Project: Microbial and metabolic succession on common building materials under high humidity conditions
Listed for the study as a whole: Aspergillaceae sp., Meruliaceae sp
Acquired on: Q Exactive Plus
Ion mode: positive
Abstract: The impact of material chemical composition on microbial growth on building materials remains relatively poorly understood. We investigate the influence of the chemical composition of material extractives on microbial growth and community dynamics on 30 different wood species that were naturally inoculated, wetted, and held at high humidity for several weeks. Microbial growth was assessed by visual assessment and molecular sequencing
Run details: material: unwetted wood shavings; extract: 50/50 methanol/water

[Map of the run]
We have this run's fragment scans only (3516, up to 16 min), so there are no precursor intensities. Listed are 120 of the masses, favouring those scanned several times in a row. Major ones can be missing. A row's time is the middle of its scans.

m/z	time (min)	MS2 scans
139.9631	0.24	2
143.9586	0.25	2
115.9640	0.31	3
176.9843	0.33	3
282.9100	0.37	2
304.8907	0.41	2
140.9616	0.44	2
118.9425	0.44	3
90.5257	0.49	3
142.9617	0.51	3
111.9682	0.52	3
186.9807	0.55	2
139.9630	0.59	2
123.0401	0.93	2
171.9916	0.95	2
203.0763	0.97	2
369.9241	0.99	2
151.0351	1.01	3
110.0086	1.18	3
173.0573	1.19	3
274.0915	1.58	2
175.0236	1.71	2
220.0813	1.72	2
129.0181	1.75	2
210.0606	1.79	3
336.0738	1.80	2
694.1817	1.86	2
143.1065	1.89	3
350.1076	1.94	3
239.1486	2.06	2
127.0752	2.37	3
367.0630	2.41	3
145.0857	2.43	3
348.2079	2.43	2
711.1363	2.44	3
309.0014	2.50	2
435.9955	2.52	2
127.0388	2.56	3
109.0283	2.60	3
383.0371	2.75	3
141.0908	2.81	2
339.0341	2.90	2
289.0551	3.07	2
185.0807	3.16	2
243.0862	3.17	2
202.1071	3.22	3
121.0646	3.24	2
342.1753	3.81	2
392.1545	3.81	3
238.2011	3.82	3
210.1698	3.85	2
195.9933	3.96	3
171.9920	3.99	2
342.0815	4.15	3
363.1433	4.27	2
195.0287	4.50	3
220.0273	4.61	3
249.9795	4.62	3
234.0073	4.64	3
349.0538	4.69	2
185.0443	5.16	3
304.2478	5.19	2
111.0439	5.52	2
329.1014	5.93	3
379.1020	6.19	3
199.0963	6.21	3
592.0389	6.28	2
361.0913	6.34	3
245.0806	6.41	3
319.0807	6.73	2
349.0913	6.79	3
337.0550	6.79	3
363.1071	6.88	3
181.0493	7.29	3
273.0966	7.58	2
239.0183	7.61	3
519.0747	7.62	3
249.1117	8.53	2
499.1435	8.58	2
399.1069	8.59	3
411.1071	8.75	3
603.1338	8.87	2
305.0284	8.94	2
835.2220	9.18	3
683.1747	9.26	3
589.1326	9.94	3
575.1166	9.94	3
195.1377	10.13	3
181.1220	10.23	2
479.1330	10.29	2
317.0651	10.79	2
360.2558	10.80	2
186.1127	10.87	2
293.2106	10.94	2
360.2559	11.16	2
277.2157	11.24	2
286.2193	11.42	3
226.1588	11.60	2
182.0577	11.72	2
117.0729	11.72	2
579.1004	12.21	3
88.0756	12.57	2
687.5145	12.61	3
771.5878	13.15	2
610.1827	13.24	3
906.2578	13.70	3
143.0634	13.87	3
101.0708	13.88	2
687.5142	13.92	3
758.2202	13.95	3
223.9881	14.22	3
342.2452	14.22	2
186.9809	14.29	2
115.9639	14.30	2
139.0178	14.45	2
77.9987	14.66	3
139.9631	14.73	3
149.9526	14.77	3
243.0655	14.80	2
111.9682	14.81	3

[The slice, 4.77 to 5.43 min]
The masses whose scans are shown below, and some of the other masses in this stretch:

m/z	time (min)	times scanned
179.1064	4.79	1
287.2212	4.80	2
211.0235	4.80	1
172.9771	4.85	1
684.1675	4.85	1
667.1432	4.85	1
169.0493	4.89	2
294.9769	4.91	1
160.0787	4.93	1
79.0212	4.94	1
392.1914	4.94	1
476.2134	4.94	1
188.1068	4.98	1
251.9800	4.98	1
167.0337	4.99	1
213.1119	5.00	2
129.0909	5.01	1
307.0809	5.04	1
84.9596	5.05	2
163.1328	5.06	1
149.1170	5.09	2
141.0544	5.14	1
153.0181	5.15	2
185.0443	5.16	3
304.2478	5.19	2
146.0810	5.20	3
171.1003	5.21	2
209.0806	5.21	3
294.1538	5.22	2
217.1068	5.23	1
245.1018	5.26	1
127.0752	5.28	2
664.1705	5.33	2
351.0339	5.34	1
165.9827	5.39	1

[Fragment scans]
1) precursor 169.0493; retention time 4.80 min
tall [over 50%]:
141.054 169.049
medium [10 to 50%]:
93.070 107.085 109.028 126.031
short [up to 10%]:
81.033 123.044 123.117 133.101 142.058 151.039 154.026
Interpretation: Likely formula C8H8O4 ([M+H]+, ion C8H9O4+). (p = 0.99).
Chance of each structure for C8H8O4 [M+H]+: 2,6-Dimethoxyquinone, COC1=CC(=O)C=C(OC)C1=O: 16% | 2,5-Dimethoxy-1,4-benzoquinone, COC1=CC(=O)C(OC)=CC1=O: 10% | 4,5-dimethoxycyclohexa-3,5-diene-1,2-dione, COC1=CC(=O)C(=O)C=C1OC: 4% | 3,5-dimethoxycyclohexa-3,5-diene-1,2-dione, COC1=CC(=O)C(=O)C(OC)=C1: 4% | not listed: 66%
Peaks: 169.049 precursor | 151.039 C8H7O3+ (H2O lost) | 141.054 C7H9O3+ (CO lost) | 126.031 C6H6O3+• | 123.044 C7H7O2+ (CH2O2 lost) | 109.028 C6H5O2+ (C2H4O2 lost) | 81.033 C5H5O+ (C3H4O3 lost)

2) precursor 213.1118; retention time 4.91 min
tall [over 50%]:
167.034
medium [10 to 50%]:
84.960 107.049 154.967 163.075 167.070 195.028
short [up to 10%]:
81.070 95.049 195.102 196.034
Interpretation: Likely formula C11H16O4 ([M+H]+, ion C11H17O4+). Much of the strong signal is not assigned to this ion.

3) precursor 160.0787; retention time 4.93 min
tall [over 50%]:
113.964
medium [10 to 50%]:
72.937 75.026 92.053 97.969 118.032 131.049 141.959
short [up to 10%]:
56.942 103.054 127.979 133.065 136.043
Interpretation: Losses from the precursor: C3H6 to 118.032.

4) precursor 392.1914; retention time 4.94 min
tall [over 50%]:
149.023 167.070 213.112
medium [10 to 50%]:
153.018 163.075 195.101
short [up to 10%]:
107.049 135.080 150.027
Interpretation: [M+NH4]+ of C17H26O9; a weak lead is Dihydrosyringin, COc1cc(CCCO)cc(OC)c1OC1OC(CO)C(O)C(O)C1O or something close to it. (p = 0.60). Class: Organooxygen compounds.
Peaks: 213.112 C11H17O4+ (C6H13NO5 lost) | 195.101 C11H15O3+ (C6H15NO6 lost) | 167.070 C9H11O3+ | 163.075 C10H11O2+ | 153.018 C7H5O4+ | 149.023 C8H5O3+ | 135.080 C9H11O+ | 107.049 C7H7O+

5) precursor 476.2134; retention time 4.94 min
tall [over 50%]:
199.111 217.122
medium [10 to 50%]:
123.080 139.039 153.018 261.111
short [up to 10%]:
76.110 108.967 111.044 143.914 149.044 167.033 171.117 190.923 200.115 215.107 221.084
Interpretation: Likely formula C21H30O11 ([M+NH4]+, ion C21H34NO11+). (p = 0.95).
Chance of each structure for C21H30O11 [M+NH4]+: CC(C=CC1(O)C2(C)CC(OC3OC(CO)C(O)C(O)C3O)CC1(C)C(=O)O2)=CC(=O)O: 15% | CC(C=CC1(O)C2(C)CC(OCC3OC(O)C(O)C(O)C3O)CC1(C)C(=O)O2)=CC(=O)O: 10% | CC1C(OC2OC(CO)C(O)C(O)C2O)CCC2(C)C(O)c3ccoc3C(O)(C(=O)O)C12: 6% | not listed: 69%
Peaks: 261.111 C15H17O4+ | 217.122 C14H17O2+ | 215.107 C14H15O2+ | 199.111 C14H15O+ | 171.117 C13H15+ | 167.033 C8H7O4+ | 153.018 C7H5O4+ | 149.044 C5H9O5+ | 139.039 C7H7O3+ | 123.080 C8H11O+ | 111.044 C6H7O2+

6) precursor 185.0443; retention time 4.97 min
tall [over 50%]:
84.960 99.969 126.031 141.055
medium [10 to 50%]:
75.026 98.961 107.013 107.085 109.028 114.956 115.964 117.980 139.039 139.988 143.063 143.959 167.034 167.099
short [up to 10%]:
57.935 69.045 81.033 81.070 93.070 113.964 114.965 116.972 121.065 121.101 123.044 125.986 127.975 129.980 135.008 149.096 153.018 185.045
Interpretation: Likely formula C8H8O5 ([M+H]+, ion C8H9O5+). Much of the strong signal is not assigned to this ion.

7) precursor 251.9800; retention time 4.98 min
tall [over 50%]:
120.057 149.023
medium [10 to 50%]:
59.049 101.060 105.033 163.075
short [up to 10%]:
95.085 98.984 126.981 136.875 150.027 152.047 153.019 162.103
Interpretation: Unknown.

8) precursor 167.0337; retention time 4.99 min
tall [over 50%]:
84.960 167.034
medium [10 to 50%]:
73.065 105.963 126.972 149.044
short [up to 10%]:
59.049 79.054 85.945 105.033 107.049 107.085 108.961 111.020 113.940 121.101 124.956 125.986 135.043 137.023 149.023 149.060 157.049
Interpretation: Tentative composition C8H7O4+. Possibly formed in the source. Much of the strong signal is not assigned to this ion.

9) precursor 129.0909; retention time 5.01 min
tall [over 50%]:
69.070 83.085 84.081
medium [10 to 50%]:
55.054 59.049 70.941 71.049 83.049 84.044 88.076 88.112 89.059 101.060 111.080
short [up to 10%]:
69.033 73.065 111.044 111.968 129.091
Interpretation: Losses from the precursor: H2O to 111.080, C2H4 to 101.060, CH2O2 to 83.085, C2H4O2 to 69.070. By mass alone: 111.080 C7H11O+, 101.060 C5H9O2+, 89.059 C4H9O2+, 88.076 C4H10NO+, 84.081 C5H10N+, 84.044 C4H6NO+, 83.085 C6H11+, 71.049 C4H7O+, 69.070 C5H9+, 69.033 C4H5O+, 59.049 C3H7O+, 55.054 C4H7+. Often a marker: 89.059 (polyethylene glycol unit), 84.081 (lysine or pipecolate immonium), 84.044 (glutamate or glutamine fragment); isomers are possible.

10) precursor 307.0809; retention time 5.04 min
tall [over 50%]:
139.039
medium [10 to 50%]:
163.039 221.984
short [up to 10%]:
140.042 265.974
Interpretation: Likely Epigallocatechin, Oc1cc(O)c2c(c1)OC(c1cc(O)c(O)c(O)c1)C(O)C2 or a close isomer (C15H14O7, [M+H]+). (p = 0.82). Class: Flavonoids.
Chance of each structure for C15H14O7 [M+H]+: Epigallocatechin, Oc1cc(O)c2c(c1)OC(c1cc(O)c(O)c(O)c1)C(O)C2: 42% | not listed: 58%
Peaks: 163.039 C9H7O3+ (C6H8O4 lost) | 139.039 C7H7O3+ (C8H8O4 lost)

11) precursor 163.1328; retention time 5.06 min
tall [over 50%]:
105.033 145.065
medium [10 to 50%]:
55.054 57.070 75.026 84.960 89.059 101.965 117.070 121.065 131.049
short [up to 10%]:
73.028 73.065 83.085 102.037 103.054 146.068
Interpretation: Likely formula C8H18O3 ([M+H]+, ion C8H19O3+). Much of the strong signal is not assigned to this ion.

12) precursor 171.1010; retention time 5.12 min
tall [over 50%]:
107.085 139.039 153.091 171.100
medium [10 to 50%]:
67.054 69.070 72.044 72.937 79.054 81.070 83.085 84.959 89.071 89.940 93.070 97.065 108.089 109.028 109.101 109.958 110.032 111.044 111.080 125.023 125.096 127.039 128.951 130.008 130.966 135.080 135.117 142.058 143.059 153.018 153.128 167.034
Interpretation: Likely formula C9H14O3 ([M+H]+, ion C9H15O3+). A better scan would help confirm this. (p = 0.87).
Peaks: 171.100 precursor | 153.091 C9H13O2+ (H2O lost) | 135.080 C9H11O+ (2 H2O lost) | 127.039 C6H7O3+ (C3H8 lost) | 125.096 C8H13O+ (CH2O2 lost) | 111.080 C7H11O+ (C2H4O2 lost) | 111.044 C6H7O2+ (C3H8O lost) | 109.101 C8H13+ (CH2O3 lost) | 109.028 C6H5O2+ | 107.085 C8H11+ (CH2O2 + H2O lost) | 97.065 C6H9O+ (C3H6O2 lost) | 93.070 C7H9+ (C2H6O3 lost) | 83.085 C6H11+ (C3H4O3 lost) | 81.070 C6H9+ (C3H6O3 lost) | 79.054 C6H7+ (C3H8O3 lost) | 69.070 C5H9+ (C4H6O3 lost) | 67.054 C5H7+ (C4H8O3 lost)

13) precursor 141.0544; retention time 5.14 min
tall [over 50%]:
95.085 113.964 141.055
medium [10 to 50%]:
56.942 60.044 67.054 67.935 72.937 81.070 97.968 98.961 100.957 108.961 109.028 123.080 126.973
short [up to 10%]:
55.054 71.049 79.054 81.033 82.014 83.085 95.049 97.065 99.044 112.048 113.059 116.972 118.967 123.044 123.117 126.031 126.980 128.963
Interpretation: Tentative composition C7H9O3+. Possibly formed in the source. Much of the strong signal is not assigned to this ion.

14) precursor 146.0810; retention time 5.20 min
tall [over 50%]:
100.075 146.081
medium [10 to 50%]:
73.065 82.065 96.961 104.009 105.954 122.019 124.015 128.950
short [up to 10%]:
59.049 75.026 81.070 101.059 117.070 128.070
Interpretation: Likely formula C6H11NO3 ([M+H]+, ion C6H12NO3+). (p = 0.94). Class: Carboxylic acids and derivatives.
Peaks: 146.081 precursor | 128.070 C6H10NO2+ (H2O lost) | 101.059 C5H9O2+ (CH3NO lost) | 100.075 C5H10NO+ (CH2O2 lost) | 82.065 C5H8N+ (CH2O2 + H2O lost) | 73.065 C4H9O+ (C2H3NO2 lost) | 59.049 C3H7O+ (C3H5NO2 lost)

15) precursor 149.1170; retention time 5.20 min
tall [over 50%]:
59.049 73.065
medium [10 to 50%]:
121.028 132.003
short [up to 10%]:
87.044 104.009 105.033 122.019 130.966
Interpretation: Likely formula C7H16O3 ([M+H]+, ion C7H17O3+). (p = 0.98). Class: Organooxygen compounds.
Peaks: 87.044 C4H7O2+ | 73.065 C4H9O+ (C3H8O2 lost) | 59.049 C3H7O+ (C4H10O2 lost)

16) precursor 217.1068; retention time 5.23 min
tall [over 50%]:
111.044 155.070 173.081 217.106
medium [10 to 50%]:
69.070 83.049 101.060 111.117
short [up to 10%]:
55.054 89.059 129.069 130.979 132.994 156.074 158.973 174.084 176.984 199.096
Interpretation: The ion is C10H17O5+. (p = 0.99).
Peaks: 217.106 precursor | 199.096 C10H15O4+ (H2O lost) | 173.081 C8H13O4+ (C2H4O lost) | 155.070 C8H11O3+ (C2H6O2 lost) | 111.117 C8H15+ (C2H2O5 lost) | 111.044 C6H7O2+ (C4H10O3 lost) | 101.060 C5H9O2+ (C5H8O3 lost) | 89.059 C4H9O2+ (C6H8O3 lost) | 83.049 C5H7O+ (C5H10O4 lost) | 69.070 C5H9+ (C5H8O5 lost) | 55.054 C4H7+ (C6H10O5 lost)

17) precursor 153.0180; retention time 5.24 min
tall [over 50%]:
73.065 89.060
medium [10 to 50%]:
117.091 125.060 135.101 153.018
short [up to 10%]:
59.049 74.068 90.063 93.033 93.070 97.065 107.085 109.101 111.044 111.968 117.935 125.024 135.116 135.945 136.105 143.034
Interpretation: Tentative composition C7H5O4+. Much of the strong signal is not assigned to this ion.

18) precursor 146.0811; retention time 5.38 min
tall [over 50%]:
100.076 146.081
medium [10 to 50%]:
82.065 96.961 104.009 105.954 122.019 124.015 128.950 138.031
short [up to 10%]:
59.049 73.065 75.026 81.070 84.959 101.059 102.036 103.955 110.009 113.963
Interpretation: Likely formula C6H11NO3 ([M+H]+, ion C6H12NO3+). (p = 0.93).
Peaks: 146.081 precursor | 101.059 C5H9O2+ (CH3NO lost) | 100.076 C5H10NO+ (CH2O2 lost) | 82.065 C5H8N+ (CH2O2 + H2O lost) | 73.065 C4H9O+ (C2H3NO2 lost) | 59.049 C3H7O+ (C3H5NO2 lost)

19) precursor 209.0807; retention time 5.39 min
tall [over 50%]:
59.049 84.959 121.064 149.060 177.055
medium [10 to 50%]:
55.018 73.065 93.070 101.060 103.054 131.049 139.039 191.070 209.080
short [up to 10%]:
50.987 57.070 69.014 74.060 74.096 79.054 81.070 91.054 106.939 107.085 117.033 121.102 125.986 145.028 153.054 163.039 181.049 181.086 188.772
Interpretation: The ion is C11H13O4+. (p = 1.00).
Chance of each structure for C11H12O4 [M+H]+: Sinapaldehyde, COc1cc(C=CC=O)cc(OC)c1O: 19% | Methyl ferulate, COC(=O)C=Cc1ccc(O)c(OC)c1: 6% | not listed: 75%
Peaks: 209.080 precursor | 191.070 C11H11O3+ (H2O lost) | 181.086 C10H13O3+ (CO lost) | 181.049 C9H9O4+ (C2H4 lost) | 177.055 C10H9O3+ (CH4O lost) | 163.039 C9H7O3+ (C2H6O lost) | 153.054 C8H9O3+ (C3H4O lost) | 149.060 C9H9O2+ (C2H4O2 lost) | 145.028 C9H5O2+ | 139.039 C7H7O3+ (C4H6O lost) | 131.049 C9H7O+ (C2H6O3 lost) | 121.102 C9H13+ (C2O4 lost) | 121.064 C8H9O+ (C3H4O3 lost) | 117.033 C8H5O+ (C3H8O3 lost) | 107.085 C8H11+ (C3H2O4 lost) | 103.054 C8H7+ (C3H6O4 lost) | 101.060 C5H9O2+ (C6H4O2 lost) | 93.070 C7H9+ (C4H4O4 lost) | 91.054 C7H7+ (C4H6O4 lost) | 81.070 C6H9+ (C5H4O4 lost) | 79.054 C6H7+ (C5H6O4 lost) | 73.065 C4H9O+ (C7H4O3 lost) | 59.049 C3H7O+ (C8H6O3 lost) | 57.070 C4H9+ (C7H4O4 lost) | 55.018 C3H3O+ (C8H10O3 lost)

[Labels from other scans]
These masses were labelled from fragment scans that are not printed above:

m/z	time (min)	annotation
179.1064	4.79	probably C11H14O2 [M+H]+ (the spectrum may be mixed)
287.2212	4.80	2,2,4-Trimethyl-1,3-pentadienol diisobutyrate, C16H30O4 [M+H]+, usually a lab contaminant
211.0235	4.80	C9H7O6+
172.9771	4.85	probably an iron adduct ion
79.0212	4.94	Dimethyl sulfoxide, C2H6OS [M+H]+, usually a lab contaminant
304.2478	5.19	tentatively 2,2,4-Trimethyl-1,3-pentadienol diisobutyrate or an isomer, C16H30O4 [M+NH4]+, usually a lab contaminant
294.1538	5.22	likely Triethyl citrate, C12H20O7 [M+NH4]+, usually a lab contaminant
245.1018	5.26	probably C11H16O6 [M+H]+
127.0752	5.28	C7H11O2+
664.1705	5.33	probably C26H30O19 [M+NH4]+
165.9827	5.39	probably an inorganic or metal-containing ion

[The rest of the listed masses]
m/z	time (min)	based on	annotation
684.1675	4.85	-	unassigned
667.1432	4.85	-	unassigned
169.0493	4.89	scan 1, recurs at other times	probably C8H8O4 [M+H]+ (perhaps background, or a peak's tail)
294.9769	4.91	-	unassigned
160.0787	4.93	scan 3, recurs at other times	unassigned (perhaps background, or a peak's tail)
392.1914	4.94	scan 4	tentatively Dihydrosyringin or an isomer, C17H26O9 [M+NH4]+
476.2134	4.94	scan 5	probably C21H30O11 [M+NH4]+
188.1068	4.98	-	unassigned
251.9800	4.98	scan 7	unassigned
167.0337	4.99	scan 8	tentatively C8H7O4+ (the spectrum may be mixed)
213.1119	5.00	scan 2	probably C11H16O4 [M+H]+ (the spectrum may be mixed)
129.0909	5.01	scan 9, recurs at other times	unassigned (perhaps background, or a peak's tail)
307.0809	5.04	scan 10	likely Epigallocatechin or an isomer, C15H14O7 [M+H]+
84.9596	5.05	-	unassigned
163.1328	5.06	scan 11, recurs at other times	probably C8H18O3 [M+H]+ (the spectrum may be mixed) (perhaps background, or a peak's tail)
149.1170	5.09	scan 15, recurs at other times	probably C7H16O3 [M+H]+ (perhaps background, or a peak's tail)
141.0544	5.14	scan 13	tentatively C7H9O3+ (the spectrum may be mixed)
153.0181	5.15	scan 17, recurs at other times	tentatively C7H5O4+ (the spectrum may be mixed) (perhaps background, or a peak's tail)
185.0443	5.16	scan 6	probably C8H8O5 [M+H]+ (the spectrum may be mixed)
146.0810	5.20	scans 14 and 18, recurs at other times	probably C6H11NO3 [M+H]+ (perhaps background, or a peak's tail)
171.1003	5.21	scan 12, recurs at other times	probably C9H14O3 [M+H]+ (perhaps background, or a peak's tail)
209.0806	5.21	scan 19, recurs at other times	C11H13O4+ (perhaps background, or a peak's tail)
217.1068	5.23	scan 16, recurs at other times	C10H17O5+ (perhaps background, or a peak's tail)
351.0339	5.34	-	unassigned